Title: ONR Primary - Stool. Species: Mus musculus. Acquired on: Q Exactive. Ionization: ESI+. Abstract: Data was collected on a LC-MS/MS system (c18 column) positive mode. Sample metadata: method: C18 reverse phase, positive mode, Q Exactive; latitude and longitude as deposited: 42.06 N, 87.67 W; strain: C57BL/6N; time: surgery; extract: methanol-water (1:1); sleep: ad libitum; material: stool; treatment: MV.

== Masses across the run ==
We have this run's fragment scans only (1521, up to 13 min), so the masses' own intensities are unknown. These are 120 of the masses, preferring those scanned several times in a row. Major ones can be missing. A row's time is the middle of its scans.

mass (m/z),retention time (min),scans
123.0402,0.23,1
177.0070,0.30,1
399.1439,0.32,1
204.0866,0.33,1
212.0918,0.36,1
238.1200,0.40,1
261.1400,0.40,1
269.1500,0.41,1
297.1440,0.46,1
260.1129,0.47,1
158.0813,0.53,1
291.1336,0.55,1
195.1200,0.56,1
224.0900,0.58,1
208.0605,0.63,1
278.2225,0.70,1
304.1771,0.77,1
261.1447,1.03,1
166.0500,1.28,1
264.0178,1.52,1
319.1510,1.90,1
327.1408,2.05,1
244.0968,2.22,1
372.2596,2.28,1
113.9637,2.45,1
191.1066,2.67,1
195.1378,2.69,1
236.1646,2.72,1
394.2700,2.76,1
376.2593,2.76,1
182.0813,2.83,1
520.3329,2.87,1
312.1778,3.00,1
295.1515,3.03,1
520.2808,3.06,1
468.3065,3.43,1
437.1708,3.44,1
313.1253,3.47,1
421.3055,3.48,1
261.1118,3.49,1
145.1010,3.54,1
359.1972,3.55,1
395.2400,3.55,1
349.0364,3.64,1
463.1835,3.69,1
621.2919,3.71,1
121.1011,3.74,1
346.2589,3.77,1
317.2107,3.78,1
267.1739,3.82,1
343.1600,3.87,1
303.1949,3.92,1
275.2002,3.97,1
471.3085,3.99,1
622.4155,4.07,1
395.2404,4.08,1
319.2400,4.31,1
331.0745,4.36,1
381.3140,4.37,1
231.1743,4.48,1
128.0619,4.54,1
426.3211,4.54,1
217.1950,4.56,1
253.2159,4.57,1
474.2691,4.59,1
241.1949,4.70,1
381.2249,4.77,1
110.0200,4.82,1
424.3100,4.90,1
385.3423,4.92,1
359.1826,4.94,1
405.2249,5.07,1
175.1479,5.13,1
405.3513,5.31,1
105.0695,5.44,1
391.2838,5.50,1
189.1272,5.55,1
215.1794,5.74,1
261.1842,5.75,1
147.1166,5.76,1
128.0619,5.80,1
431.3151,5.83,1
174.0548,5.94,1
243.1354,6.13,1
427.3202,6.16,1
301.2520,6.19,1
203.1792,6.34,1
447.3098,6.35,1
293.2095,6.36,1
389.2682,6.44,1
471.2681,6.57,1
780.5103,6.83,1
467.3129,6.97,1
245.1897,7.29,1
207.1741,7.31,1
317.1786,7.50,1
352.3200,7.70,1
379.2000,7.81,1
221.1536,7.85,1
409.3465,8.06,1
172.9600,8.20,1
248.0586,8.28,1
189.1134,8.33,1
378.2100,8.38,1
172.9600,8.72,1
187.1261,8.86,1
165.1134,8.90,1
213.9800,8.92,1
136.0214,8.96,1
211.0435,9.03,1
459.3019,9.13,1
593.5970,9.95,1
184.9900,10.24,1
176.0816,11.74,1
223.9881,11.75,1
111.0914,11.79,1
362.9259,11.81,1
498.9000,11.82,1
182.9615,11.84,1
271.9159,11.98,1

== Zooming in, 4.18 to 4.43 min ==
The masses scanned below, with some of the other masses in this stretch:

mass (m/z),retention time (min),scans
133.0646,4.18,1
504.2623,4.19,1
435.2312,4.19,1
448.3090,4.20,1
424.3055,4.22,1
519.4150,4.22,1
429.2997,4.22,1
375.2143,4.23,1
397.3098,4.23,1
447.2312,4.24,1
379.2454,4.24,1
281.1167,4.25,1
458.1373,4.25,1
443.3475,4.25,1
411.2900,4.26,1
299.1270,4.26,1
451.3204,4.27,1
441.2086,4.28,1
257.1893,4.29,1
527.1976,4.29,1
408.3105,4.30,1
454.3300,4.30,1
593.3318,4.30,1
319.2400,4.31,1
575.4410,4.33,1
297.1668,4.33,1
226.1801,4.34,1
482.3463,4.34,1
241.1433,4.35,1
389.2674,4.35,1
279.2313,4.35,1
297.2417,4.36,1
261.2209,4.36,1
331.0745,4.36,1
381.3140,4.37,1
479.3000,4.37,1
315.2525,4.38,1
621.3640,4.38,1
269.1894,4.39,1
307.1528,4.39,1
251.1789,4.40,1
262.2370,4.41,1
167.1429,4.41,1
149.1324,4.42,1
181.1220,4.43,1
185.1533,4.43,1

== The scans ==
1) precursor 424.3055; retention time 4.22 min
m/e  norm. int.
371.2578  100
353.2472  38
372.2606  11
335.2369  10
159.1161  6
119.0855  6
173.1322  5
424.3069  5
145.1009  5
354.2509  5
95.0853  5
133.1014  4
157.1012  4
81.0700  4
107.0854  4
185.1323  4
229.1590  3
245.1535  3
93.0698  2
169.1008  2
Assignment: Tentative: 3-Dehydrocholic acid (C24H38O5, [M+NH4]+), CC(CCC(=O)O)C1CCC2C3C(O)CC4CC(=O)CCC4(C)C3CC(O)C12C, or a close isomer.
Annotated peaks:
  m/z 81.0700 C6H9+
  m/z 93.0698 C7H9+
  m/z 95.0853 C7H11+
  m/z 107.0854 C8H11+
  m/z 119.0855 C9H11+
  m/z 133.1014 C10H13+
  m/z 145.1009 C11H13+
  m/z 157.1012 C12H13+
  m/z 159.1161 C12H15+
  m/z 169.1008 C13H13+
  m/z 173.1322 C13H17+
  m/z 185.1323 C14H17+
  m/z 335.2369 C24H31O+
  m/z 353.2472 C24H33O2+
  m/z 371.2578 C24H35O3+ (2 H2O + NH3 lost)
  m/z 424.3069 precursor

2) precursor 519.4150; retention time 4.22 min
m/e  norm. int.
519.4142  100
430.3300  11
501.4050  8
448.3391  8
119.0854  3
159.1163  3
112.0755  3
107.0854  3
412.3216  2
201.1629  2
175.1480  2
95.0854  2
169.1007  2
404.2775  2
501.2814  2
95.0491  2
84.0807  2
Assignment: Ion formula probably C31H55N2O4+. (p = 0.74).
Annotated peaks:
  m/z 84.0807 C5H10N+
  m/z 95.0491 C6H7O+
  m/z 95.0854 C7H11+
  m/z 107.0854 C8H11+
  m/z 112.0755 C6H10NO+
  m/z 119.0854 C9H11+
  m/z 159.1163 C12H15+
  m/z 169.1007 C13H13+
  m/z 175.1480 C13H19+
  m/z 201.1629 C15H21+
  m/z 430.3300 C27H44NO3+ (C4H11NO lost)
  m/z 501.4050 C31H53N2O3+ (H2O lost)
  m/z 519.4142 precursor
Possible structures for C31H54N2O4 [M+H]+ (probability):
  CCC(C)C(=O)NC1CCC23CC24C(O)CC2(C)C(C(C)N(C)C)C(O)CC2(C)C4CCC3C1(C)CO: 0.21
  CC1C=C2C(=O)CC3(C)C(C(C)N(C)C)C(O)CC3(C)C2CCCC(C)(CO)C(NC(=O)C(C)C)CC1: 0.04
  CCC1C(O)C2C3CCC(C(C)CCCNC(=O)N4CCC(O)C4)C3(C)CCC2C2(C)CCC(O)CC12: 0.04
  other: 0.71

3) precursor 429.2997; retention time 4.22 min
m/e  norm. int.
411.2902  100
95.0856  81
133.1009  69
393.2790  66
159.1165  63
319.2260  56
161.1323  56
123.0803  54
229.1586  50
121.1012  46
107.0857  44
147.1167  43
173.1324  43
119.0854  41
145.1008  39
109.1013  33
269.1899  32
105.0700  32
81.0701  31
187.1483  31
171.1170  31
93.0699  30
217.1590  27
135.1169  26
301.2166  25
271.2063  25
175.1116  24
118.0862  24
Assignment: Ion formula C27H41O4+; adduct and structure open. (p = 1.00). Class: Steroids and steroid derivatives.
Annotated peaks:
  m/z 81.0701 C6H9+
  m/z 93.0699 C7H9+
  m/z 95.0856 C7H11+
  m/z 105.0700 C8H9+
  m/z 107.0857 C8H11+
  m/z 109.1013 C8H13+
  m/z 119.0854 C9H11+
  m/z 121.1012 C9H13+
  m/z 123.0803 C8H11O+
  m/z 133.1009 C10H13+
  m/z 135.1169 C10H15+
  m/z 145.1008 C11H13+
  m/z 147.1167 C11H15+
  m/z 159.1165 C12H15+
  m/z 161.1323 C12H17+
  m/z 171.1170 C13H15+
  m/z 173.1324 C13H17+
  m/z 175.1116 C12H15O+
  m/z 187.1483 C14H19+
  m/z 217.1590 C15H21O+
  m/z 229.1586 C16H21O+
  m/z 269.1899 C19H25O+
  m/z 271.2063 C19H27O+
  m/z 301.2166 C20H29O2+
  m/z 319.2260 C20H31O3+
  m/z 393.2790 C27H37O2+ (2 H2O lost)
  m/z 411.2902 C27H39O3+ (H2O lost)

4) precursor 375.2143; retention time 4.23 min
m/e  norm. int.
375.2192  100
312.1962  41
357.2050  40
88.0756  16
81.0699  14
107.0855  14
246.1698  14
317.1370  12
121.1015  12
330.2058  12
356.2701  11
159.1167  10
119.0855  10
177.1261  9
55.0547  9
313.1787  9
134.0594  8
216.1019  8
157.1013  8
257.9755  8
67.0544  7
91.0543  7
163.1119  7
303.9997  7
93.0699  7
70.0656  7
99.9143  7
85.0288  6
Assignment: Neutral losses: H2O to 357.2050. Low-mass fragments fit 163.1119 C11H15O+, 159.1167 C12H15+, 157.1013 C12H13+, 121.1015 C9H13+, 119.0855 C9H11+, 107.0855 C8H11+, 93.0699 C7H9+, 91.0543 C7H7+, 88.0756 C4H10NO+, 85.0288 C4H5O2+, 81.0699 C6H9+, 70.0656 C4H8N+, 67.0544 C5H7+, 55.0547 C4H7+.

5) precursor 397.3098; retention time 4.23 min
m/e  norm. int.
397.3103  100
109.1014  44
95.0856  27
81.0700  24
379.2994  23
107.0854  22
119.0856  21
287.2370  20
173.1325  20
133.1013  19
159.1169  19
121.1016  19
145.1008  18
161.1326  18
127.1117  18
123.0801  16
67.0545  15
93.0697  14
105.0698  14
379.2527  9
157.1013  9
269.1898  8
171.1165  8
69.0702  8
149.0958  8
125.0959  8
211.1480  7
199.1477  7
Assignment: Ion formula C27H41O2+; adduct and structure open. (p = 1.00).
Annotated peaks:
  m/z 67.0545 C5H7+
  m/z 69.0702 C5H9+
  m/z 81.0700 C6H9+
  m/z 93.0697 C7H9+
  m/z 95.0856 C7H11+
  m/z 105.0698 C8H9+
  m/z 107.0854 C8H11+
  m/z 109.1014 C8H13+
  m/z 119.0856 C9H11+
  m/z 121.1016 C9H13+
  m/z 123.0801 C8H11O+
  m/z 125.0959 C8H13O+
  m/z 127.1117 C8H15O+
  m/z 133.1013 C10H13+
  m/z 145.1008 C11H13+
  m/z 149.0958 C10H13O+
  m/z 157.1013 C12H13+
  m/z 159.1169 C12H15+
  m/z 161.1326 C12H17+
  m/z 171.1165 C13H15+
  m/z 173.1325 C13H17+
  m/z 199.1477 C15H19+
  m/z 211.1480 C16H19+
  m/z 269.1898 C19H25O+
  m/z 287.2370 C20H31O+
  m/z 379.2994 C27H39O+ (H2O lost)
  m/z 397.3103 precursor

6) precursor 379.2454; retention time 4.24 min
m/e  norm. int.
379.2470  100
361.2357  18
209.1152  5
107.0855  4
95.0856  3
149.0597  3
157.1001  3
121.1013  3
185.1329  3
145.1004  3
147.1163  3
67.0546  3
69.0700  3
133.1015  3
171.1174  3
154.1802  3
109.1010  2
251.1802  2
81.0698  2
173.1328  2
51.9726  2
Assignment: Ion C20H36NaO5+, likely [M+Na]+ of C20H36O5; structure open. (p = 0.71).
Annotated peaks:
  m/z 67.0546 C5H7+
  m/z 69.0700 C5H9+
  m/z 81.0698 C6H9+
  m/z 95.0856 C7H11+
  m/z 107.0855 C8H11+
  m/z 109.1010 C8H13+
  m/z 121.1013 C9H13+
  m/z 133.1015 C10H13+
  m/z 145.1004 C11H13+
  m/z 147.1163 C11H15+
  m/z 149.0597 C9H9O2+
  m/z 171.1174 C13H15+
  m/z 173.1328 C13H17+
  m/z 185.1329 C14H17+
  m/z 209.1152 C10H18NaO3+
  m/z 251.1802 C19H23+
  m/z 361.2357 C20H34NaO4+ (H2O lost)
  m/z 379.2470 precursor
Possible structures for C20H36O5 [M+Na]+ (probability):
  Lagochilin, CC1CCC2C(C)(CO)C(O)CCC2(C)C12CCC(CO)(CCO)O2: 0.11
  other: 0.89

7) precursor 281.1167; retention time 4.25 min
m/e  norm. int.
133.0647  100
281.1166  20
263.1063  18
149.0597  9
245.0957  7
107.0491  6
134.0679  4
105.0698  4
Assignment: Ion formula C18H17O3+; adduct and structure open. (p = 0.98).
Annotated peaks:
  m/z 107.0491 C7H7O+
  m/z 133.0647 C9H9O+
  m/z 149.0597 C9H9O2+
  m/z 245.0957 C18H13O+ (2 H2O lost)
  m/z 263.1063 C18H15O2+ (H2O lost)
  m/z 281.1166 precursor

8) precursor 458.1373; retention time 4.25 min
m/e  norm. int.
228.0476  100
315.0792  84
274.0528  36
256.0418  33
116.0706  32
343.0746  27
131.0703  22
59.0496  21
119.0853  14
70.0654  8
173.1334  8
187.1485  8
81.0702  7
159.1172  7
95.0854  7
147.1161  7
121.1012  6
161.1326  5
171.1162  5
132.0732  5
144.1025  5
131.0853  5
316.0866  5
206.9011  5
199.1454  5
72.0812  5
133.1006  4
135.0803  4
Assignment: Tentative formulas, best first: C22H24N3O6S+ 0.69. Top candidate: [M+H]+ of C22H23N3O6S. Under C22H24N3O6S+: fragments: 343.0746 C17H15N2O4S+, 315.0792 C16H15N2O3S+, 274.0528 C14H12NO3S+, 256.0418 C14H10NO2S+, 228.0476 C13H10NOS+, 187.1485 C14H19+, 173.1334 C13H17+, 171.1162 C13H15+, 161.1326 C12H17+, 159.1172 C12H15+, 147.1161 C11H15+, 144.1025 C7H14NO2+, 135.0803 C9H11O+, 133.1006 C10H13+, 131.0853 C10H11+, 131.0703 C6H11O3+, 121.1012 C9H13+, 119.0853 C9H11+, 116.0706 C5H10NO2+, 95.0854 C7H11+, 81.0702 C6H9+, 72.0812 C4H10N+, 70.0654 C4H8N+, 59.0496 C3H7O+.

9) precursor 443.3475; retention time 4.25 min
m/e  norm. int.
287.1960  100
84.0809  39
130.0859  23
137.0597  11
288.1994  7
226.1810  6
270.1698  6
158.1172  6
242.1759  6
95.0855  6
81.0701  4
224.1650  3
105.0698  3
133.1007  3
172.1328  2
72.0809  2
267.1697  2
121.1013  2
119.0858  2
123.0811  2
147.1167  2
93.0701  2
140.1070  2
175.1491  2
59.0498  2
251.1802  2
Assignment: Ion C24H47N2O5+, likely [M+H]+ of C24H46N2O5; structure open. A better scan would help confirm this. (p = 0.72).
Annotated peaks:
  m/z 84.0809 C5H10N+
  m/z 95.0855 C7H11+
  m/z 130.0859 C6H12NO2+
  m/z 137.0597 C8H9O2+
  m/z 158.1172 C8H16NO2+
  m/z 226.1810 C13H24NO2+
  m/z 242.1759 C13H24NO3+
  m/z 270.1698 C14H24NO4+
  m/z 287.1960 C14H27N2O4+

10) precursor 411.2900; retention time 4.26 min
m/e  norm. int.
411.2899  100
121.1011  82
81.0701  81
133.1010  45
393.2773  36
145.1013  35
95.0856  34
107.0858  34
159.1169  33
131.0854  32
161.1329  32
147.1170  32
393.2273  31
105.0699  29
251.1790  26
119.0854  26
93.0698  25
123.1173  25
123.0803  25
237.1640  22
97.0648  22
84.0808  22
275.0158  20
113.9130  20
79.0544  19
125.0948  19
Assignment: Formula only (level 4): ion C27H39O3+; adduct uncertain.
Annotated peaks:
  m/z 79.0544 C6H7+
  m/z 81.0701 C6H9+
  m/z 93.0698 C7H9+
  m/z 95.0856 C7H11+
  m/z 97.0648 C6H9O+
  m/z 105.0699 C8H9+
  m/z 107.0858 C8H11+
  m/z 119.0854 C9H11+
  m/z 121.1011 C9H13+
  m/z 123.0803 C8H11O+
  m/z 123.1173 C9H15+
  m/z 131.0854 C10H11+
  m/z 133.1010 C10H13+
  m/z 145.1013 C11H13+
  m/z 147.1170 C11H15+
  m/z 159.1169 C12H15+
  m/z 161.1329 C12H17+
  m/z 237.1640 C18H21+
  m/z 251.1790 C19H23+
  m/z 393.2773 C27H37O2+ (H2O lost)
  m/z 411.2899 precursor

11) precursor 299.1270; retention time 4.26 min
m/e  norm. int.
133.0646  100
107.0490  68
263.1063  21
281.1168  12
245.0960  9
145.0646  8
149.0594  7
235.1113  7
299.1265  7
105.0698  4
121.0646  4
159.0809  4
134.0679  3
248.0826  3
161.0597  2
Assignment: Enterolactone, C18H18O4, [M+H]+, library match (level 2). SMILES O=C1OCC(Cc2cccc(O)c2)C1Cc1cccc(O)c1.
Annotated peaks:
  m/z 105.0698 C8H9+
  m/z 107.0490 C7H7O+ (piece *Cc1cccc(O)c1)
  m/z 121.0646 C8H9O+
  m/z 133.0646 C9H9O+
  m/z 145.0646 C10H9O+
  m/z 149.0594 C9H9O2+
  m/z 159.0809 C11H11O+
  m/z 161.0597 C10H9O2+
  m/z 235.1113 C17H15O+ (CH2O2 + H2O lost)
  m/z 245.0960 C18H13O+ (3 H2O lost)
  m/z 263.1063 C18H15O2+ (2 H2O lost)
  m/z 281.1168 C18H17O3+ (H2O lost)
  m/z 299.1265 precursor

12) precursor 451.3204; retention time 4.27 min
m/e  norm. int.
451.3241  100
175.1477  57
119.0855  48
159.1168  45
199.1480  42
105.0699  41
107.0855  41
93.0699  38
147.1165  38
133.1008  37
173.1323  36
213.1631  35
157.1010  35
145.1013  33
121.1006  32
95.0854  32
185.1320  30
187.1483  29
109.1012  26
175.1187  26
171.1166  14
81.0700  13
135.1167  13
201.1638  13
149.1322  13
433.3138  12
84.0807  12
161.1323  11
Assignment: Low-mass fragments fit 173.1323 C13H17+, 171.1166 C13H15+, 161.1323 C12H17+, 159.1168 C12H15+, 157.1010 C12H13+, 149.1322 C11H17+, 147.1165 C11H15+, 145.1013 C11H13+, 135.1167 C10H15+, 133.1008 C10H13+, 121.1006 C9H13+, 119.0855 C9H11+, 109.1012 C8H13+, 107.0855 C8H11+, 105.0699 C8H9+, 95.0854 C7H11+, 93.0699 C7H9+, 84.0807 C5H10N+, 81.0700 C6H9+.

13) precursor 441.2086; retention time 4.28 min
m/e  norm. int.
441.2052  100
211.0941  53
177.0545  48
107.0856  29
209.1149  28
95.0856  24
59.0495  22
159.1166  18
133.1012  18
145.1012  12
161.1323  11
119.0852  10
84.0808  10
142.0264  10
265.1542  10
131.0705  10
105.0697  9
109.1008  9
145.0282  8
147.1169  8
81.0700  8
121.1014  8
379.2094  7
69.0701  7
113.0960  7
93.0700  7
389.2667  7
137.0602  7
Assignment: Low-mass fragments fit 161.1323 C12H17+, 159.1166 C12H15+, 147.1169 C11H15+, 145.1012 C11H13+, 137.0602 C8H9O2+, 133.1012 C10H13+, 131.0705 C6H11O3+, 121.1014 C9H13+, 119.0852 C9H11+, 113.0960 C7H13O+, 109.1008 C8H13+, 107.0856 C8H11+, 105.0697 C8H9+, 95.0856 C7H11+, 93.0700 C7H9+, 84.0808 C5H10N+, 81.0700 C6H9+, 69.0701 C5H9+, 59.0495 C3H7O+.

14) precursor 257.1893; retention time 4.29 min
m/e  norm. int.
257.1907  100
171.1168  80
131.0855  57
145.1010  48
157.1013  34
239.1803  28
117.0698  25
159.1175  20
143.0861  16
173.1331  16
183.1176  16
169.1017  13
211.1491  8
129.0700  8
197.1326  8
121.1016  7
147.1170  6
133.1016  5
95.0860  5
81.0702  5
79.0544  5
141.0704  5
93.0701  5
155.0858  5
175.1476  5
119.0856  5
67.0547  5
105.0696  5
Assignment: Ion formula C18H25O+; adduct and structure open. (p = 1.00).
Annotated peaks:
  m/z 67.0547 C5H7+
  m/z 79.0544 C6H7+
  m/z 81.0702 C6H9+
  m/z 93.0701 C7H9+
  m/z 95.0860 C7H11+
  m/z 105.0696 C8H9+
  m/z 117.0698 C9H9+
  m/z 119.0856 C9H11+
  m/z 121.1016 C9H13+
  m/z 129.0700 C10H9+
  m/z 131.0855 C10H11+
  m/z 133.1016 C10H13+
  m/z 141.0704 C11H9+
  m/z 143.0861 C11H11+
  m/z 145.1010 C11H13+
  m/z 147.1170 C11H15+
  m/z 155.0858 C12H11+
  m/z 157.1013 C12H13+
  m/z 159.1175 C12H15+ (C6H10O lost)
  m/z 169.1017 C13H13+ (C5H12O lost)
  m/z 171.1168 C13H15+ (C5H10O lost)
  m/z 173.1331 C13H17+ (C5H8O lost)
  m/z 175.1476 C13H19+ (C5H6O lost)
  m/z 183.1176 C14H15+ (C4H10O lost)
  m/z 197.1326 C15H17+ (C3H8O lost)
  m/z 239.1803 C18H23+ (H2O lost)
  m/z 257.1907 precursor

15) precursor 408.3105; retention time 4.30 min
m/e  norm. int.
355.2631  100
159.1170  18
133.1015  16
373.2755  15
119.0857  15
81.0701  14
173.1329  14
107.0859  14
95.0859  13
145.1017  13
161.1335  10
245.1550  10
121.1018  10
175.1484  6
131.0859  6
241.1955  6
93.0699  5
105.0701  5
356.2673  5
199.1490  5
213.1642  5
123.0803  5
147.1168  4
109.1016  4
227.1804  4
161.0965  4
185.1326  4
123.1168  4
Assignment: Ion formula C24H42NO4+; adduct and structure open. (p = 1.00).
Annotated peaks:
  m/z 81.0701 C6H9+
  m/z 93.0699 C7H9+
  m/z 95.0859 C7H11+
  m/z 105.0701 C8H9+
  m/z 107.0859 C8H11+
  m/z 109.1016 C8H13+
  m/z 119.0857 C9H11+
  m/z 121.1018 C9H13+
  m/z 123.0803 C8H11O+
  m/z 131.0859 C10H11+
  m/z 133.1015 C10H13+
  m/z 145.1017 C11H13+
  m/z 147.1168 C11H15+
  m/z 159.1170 C12H15+
  m/z 161.0965 C11H13O+
  m/z 173.1329 C13H17+
  m/z 175.1484 C13H19+
  m/z 199.1490 C15H19+
  m/z 213.1642 C16H21+
  m/z 355.2631 C24H35O2+ (2 H2O + NH3 lost)
Possible structures for C24H38O4 [M+NH4]+ (probability):
  Apocholic acid, CC(CCC(=O)O)C1CCC2=C3CCC4CC(O)CCC4(C)C3CC(O)C21C: 0.37
  7alpha-hydroxy-3-oxo-5beta-cholan-24-oate, CC(CCC(=O)O)C1CCC2C3C(O)CC4CC(=O)CCC4(C)C3CCC12C: 0.07
  other: 0.56

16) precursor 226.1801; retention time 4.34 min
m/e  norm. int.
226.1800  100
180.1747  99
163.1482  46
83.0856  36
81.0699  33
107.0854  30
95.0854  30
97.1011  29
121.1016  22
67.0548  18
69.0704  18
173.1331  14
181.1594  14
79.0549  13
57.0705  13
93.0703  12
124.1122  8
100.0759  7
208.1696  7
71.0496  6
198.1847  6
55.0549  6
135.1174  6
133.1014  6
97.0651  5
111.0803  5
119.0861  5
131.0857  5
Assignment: Ion formula C13H24NO2+; adduct and structure open. (p = 1.00).
Annotated peaks:
  m/z 55.0549 C4H7+
  m/z 57.0705 C4H9+
  m/z 67.0548 C5H7+
  m/z 69.0704 C5H9+
  m/z 71.0496 C4H7O+
  m/z 79.0549 C6H7+
  m/z 81.0699 C6H9+
  m/z 83.0856 C6H11+
  m/z 93.0703 C7H9+
  m/z 95.0854 C7H11+
  m/z 97.0651 C6H9O+
  m/z 97.1011 C7H13+
  m/z 100.0759 C5H10NO+
  m/z 107.0854 C8H11+
  m/z 111.0803 C7H11O+
  m/z 119.0861 C9H11+
  m/z 121.1016 C9H13+
  m/z 124.1122 C8H14N+
  m/z 131.0857 C10H11+
  m/z 133.1014 C10H13+
  m/z 135.1174 C10H15+ (C3H9NO2 lost)
  m/z 163.1482 C12H19+ (CH5NO2 lost)
  m/z 173.1331 C13H17+ (2 H2O + NH3 lost)
  m/z 180.1747 C12H22N+ (CH2O2 lost)
  m/z 181.1594 C12H21O+ (CH3NO lost)
  m/z 198.1847 C12H24NO+ (CO lost)
  m/z 208.1696 C13H22NO+ (H2O lost)
  m/z 226.1800 precursor

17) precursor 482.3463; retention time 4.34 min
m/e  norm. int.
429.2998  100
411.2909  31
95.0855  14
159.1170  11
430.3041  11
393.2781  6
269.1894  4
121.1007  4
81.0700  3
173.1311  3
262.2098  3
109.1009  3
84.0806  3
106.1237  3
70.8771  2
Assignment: Ion C27H48NO6+, likely [M+NH4]+ of C27H44O6; structure open. (p = 0.96). Class: Steroids and steroid derivatives.
Annotated peaks:
  m/z 95.0855 C7H11+
  m/z 159.1170 C12H15+
  m/z 393.2781 C27H37O2+
  m/z 411.2909 C27H39O3+
  m/z 429.2998 C27H41O4+ (2 H2O + NH3 lost)
Possible structures for C27H44O6 [M+NH4]+ (probability):
  Ecdysone, CC(C(O)CCC(C)(C)O)C1CCC2(O)C3=CC(=O)C4CC(O)C(O)CC4(C)C3CCC12C: 0.13
  CC(=CCCC(C)C1CCC2C3C(O)C(O)C4CC(O)CCC4(C)C3CC(O)C12C)C(=O)O: 0.04
  CC(CCCC(C)C1CCC2C3C(CCC12C)C1(C)CCC(O)(O)CC1=CC3(O)O)C(=O)O: 0.03
  other: 0.80

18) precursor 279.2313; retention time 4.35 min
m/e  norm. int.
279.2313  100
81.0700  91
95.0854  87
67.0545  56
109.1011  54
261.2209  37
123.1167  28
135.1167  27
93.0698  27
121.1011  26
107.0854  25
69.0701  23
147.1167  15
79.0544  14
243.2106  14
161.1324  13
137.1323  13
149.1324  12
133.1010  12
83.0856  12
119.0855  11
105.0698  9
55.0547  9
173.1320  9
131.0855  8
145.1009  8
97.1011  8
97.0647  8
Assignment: Ion formula C18H31O2+; adduct and structure open. (p = 1.00).
Annotated peaks:
  m/z 55.0547 C4H7+
  m/z 67.0545 C5H7+
  m/z 69.0701 C5H9+
  m/z 79.0544 C6H7+
  m/z 81.0700 C6H9+
  m/z 83.0856 C6H11+
  m/z 93.0698 C7H9+
  m/z 95.0854 C7H11+
  m/z 97.0647 C6H9O+
  m/z 97.1011 C7H13+
  m/z 105.0698 C8H9+
  m/z 107.0854 C8H11+
  m/z 109.1011 C8H13+
  m/z 119.0855 C9H11+
  m/z 121.1011 C9H13+
  m/z 123.1167 C9H15+
  m/z 131.0855 C10H11+
  m/z 133.1010 C10H13+
  m/z 135.1167 C10H15+
  m/z 137.1323 C10H17+
  m/z 145.1009 C11H13+
  m/z 147.1167 C11H15+
  m/z 149.1324 C11H17+
  m/z 161.1324 C12H17+
  m/z 243.2106 C18H27+ (2 H2O lost)
  m/z 261.2209 C18H29O+ (H2O lost)
  m/z 279.2313 precursor

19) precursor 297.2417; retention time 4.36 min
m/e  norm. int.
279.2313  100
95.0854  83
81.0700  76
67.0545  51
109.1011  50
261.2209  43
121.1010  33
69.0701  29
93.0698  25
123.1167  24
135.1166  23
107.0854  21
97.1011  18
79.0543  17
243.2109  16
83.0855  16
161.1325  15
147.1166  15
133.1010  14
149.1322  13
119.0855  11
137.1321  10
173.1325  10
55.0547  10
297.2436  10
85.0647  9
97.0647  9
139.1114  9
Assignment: Ion formula C18H33O3+; adduct and structure open. (p = 1.00).
Annotated peaks:
  m/z 55.0547 C4H7+
  m/z 67.0545 C5H7+
  m/z 69.0701 C5H9+
  m/z 79.0543 C6H7+
  m/z 81.0700 C6H9+
  m/z 83.0855 C6H11+
  m/z 85.0647 C5H9O+
  m/z 93.0698 C7H9+
  m/z 95.0854 C7H11+
  m/z 97.0647 C6H9O+
  m/z 97.1011 C7H13+
  m/z 107.0854 C8H11+
  m/z 109.1011 C8H13+
  m/z 119.0855 C9H11+
  m/z 121.1010 C9H13+
  m/z 123.1167 C9H15+
  m/z 133.1010 C10H13+
  m/z 135.1166 C10H15+
  m/z 137.1321 C10H17+
  m/z 139.1114 C9H15O+
  m/z 147.1166 C11H15+
  m/z 149.1322 C11H17+
  m/z 161.1325 C12H17+
  m/z 243.2109 C18H27+ (3 H2O lost)
  m/z 261.2209 C18H29O+ (2 H2O lost)
  m/z 279.2313 C18H31O2+ (H2O lost)
  m/z 297.2436 precursor

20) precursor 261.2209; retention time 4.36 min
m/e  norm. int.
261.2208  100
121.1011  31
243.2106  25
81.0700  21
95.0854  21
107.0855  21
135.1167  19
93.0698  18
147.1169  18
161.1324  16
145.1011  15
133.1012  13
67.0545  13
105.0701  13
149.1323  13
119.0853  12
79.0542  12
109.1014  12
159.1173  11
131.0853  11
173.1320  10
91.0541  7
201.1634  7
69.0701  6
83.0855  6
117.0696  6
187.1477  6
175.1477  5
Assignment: Ion formula C18H29O+; adduct and structure open. (p = 1.00). Class: Fatty Acyls.
Annotated peaks:
  m/z 67.0545 C5H7+
  m/z 69.0701 C5H9+
  m/z 79.0542 C6H7+
  m/z 81.0700 C6H9+
  m/z 83.0855 C6H11+
  m/z 91.0541 C7H7+
  m/z 93.0698 C7H9+
  m/z 95.0854 C7H11+
  m/z 105.0701 C8H9+
  m/z 107.0855 C8H11+
  m/z 109.1014 C8H13+
  m/z 117.0696 C9H9+
  m/z 119.0853 C9H11+
  m/z 121.1011 C9H13+
  m/z 131.0853 C10H11+
  m/z 133.1012 C10H13+
  m/z 135.1167 C10H15+
  m/z 145.1011 C11H13+
  m/z 147.1169 C11H15+
  m/z 149.1323 C11H17+
  m/z 159.1173 C12H15+
  m/z 161.1324 C12H17+
  m/z 173.1320 C13H17+ (C5H12O lost)
  m/z 175.1477 C13H19+ (C5H10O lost)
  m/z 187.1477 C14H19+ (C4H10O lost)
  m/z 201.1634 C15H21+ (C3H8O lost)
  m/z 243.2106 C18H27+ (H2O lost)
  m/z 261.2208 precursor

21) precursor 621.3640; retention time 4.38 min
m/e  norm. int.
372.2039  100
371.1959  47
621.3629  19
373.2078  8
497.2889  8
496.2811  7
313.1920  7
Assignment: Ion C35H49N4O6+, likely [M+H]+ of C35H48N4O6; structure open. (p = 0.82).
Annotated peaks:
  m/z 313.1920 C19H25N2O2+
  m/z 371.1959 C21H27N2O4+
  m/z 372.2039 C21H28N2O4+•
  m/z 496.2811 C28H38N3O5+
  m/z 497.2889 C30H41O6+
  m/z 621.3629 precursor
Possible structures for C35H48N4O6 [M+H]+ (probability):
  CCC1=C(C)C(Cc2[nH]c(C=C3N=C(CC4NC(=O)C(C)C4CC)C(C)=C3CCC(=O)OC)c(CCC(=O)OC)c2C)NC1=O (in silico): 0.18
  other: 0.82

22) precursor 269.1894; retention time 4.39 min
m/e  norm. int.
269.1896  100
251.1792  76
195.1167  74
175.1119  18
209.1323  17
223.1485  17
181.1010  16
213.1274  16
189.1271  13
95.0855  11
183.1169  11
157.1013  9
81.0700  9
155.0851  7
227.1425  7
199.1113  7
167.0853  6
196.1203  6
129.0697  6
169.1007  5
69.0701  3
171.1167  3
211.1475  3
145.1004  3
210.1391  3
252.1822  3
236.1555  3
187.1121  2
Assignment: Ion formula C19H25O+; adduct and structure open. (p = 1.00).
Annotated peaks:
  m/z 69.0701 C5H9+
  m/z 81.0700 C6H9+
  m/z 95.0855 C7H11+
  m/z 129.0697 C10H9+
  m/z 145.1004 C11H13+
  m/z 155.0851 C12H11+
  m/z 157.1013 C12H13+
  m/z 167.0853 C13H11+
  m/z 169.1007 C13H13+
  m/z 171.1167 C13H15+ (C6H10O lost)
  m/z 175.1119 C12H15O+ (C7H10 lost)
  m/z 181.1010 C14H13+ (C5H12O lost)
  m/z 183.1169 C14H15+ (C5H10O lost)
  m/z 189.1271 C13H17O+ (C6H8 lost)
  m/z 195.1167 C15H15+ (C4H10O lost)
  m/z 199.1113 C14H15O+ (C5H10 lost)
  m/z 209.1323 C16H17+ (C3H8O lost)
  m/z 211.1475 C16H19+ (C3H6O lost)
  m/z 213.1274 C15H17O+ (C4H8 lost)
  m/z 223.1485 C17H19+ (C2H6O lost)
  m/z 227.1425 C16H19O+ (C3H6 lost)
  m/z 251.1792 C19H23+ (H2O lost)
  m/z 269.1896 precursor

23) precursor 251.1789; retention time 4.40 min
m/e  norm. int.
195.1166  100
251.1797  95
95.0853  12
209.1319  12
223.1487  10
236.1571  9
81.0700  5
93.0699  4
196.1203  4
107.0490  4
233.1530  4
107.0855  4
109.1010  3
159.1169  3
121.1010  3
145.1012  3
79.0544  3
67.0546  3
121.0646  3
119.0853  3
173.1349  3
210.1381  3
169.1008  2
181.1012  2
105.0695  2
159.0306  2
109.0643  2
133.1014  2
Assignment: Ion formula C19H23+; adduct and structure open. (p = 0.99).
Annotated peaks:
  m/z 81.0700 C6H9+
  m/z 93.0699 C7H9+
  m/z 95.0853 C7H11+
  m/z 195.1166 C15H15+ (C4H8 lost)
  m/z 209.1319 C16H17+ (C3H6 lost)
  m/z 223.1487 C17H19+ (C2H4 lost)
  m/z 251.1797 precursor

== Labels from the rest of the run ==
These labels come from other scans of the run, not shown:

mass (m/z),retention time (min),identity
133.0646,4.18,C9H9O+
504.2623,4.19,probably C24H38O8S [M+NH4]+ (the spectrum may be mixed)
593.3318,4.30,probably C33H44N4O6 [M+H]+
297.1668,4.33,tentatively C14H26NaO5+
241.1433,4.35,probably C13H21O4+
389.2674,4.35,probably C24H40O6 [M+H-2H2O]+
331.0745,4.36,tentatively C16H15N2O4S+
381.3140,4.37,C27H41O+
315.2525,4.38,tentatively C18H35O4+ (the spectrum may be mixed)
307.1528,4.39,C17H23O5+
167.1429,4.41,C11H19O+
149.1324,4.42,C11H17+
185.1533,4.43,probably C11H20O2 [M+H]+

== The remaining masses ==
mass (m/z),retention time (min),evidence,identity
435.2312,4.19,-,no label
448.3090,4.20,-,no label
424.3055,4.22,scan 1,"tentatively 3-Dehydrocholic acid or an isomer, C24H38O5 [M+NH4]+"
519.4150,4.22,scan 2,tentatively C31H55N2O4+
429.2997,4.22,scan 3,C27H41O4+
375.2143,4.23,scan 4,no label
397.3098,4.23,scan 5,C27H41O2+
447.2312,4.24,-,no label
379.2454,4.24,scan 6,probably C20H36O5 [M+Na]+
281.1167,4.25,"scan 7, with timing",probably [M+H-H2O]+ of the molecule that gives 299.1270 (putatively Enterolactone)
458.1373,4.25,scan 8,no label
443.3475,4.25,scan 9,probably C24H46N2O5 [M+H]+
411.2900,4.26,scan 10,C27H39O3+
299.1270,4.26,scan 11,"putatively Enterolactone, C18H18O4 [M+H]+"
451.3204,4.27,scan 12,no label
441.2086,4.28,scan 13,no label
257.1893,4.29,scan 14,C18H25O+
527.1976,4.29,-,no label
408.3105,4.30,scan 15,C24H42NO4+
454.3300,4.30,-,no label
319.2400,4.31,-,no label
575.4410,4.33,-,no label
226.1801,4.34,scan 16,C13H24NO2+
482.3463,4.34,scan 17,probably C27H44O6 [M+NH4]+
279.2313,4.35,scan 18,C18H31O2+
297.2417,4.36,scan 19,C18H33O3+
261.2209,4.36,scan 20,C18H29O+
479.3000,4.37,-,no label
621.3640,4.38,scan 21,probably C35H48N4O6 [M+H]+
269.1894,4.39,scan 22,C19H25O+
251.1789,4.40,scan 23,C19H23+
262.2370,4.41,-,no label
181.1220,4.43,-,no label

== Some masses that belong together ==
- At 4.26 min, 2 masses probably come from one molecule, putatively Enterolactone (C18H18O4): 299.1270 [M+H]+ and 281.1167 [M+H-H2O]+.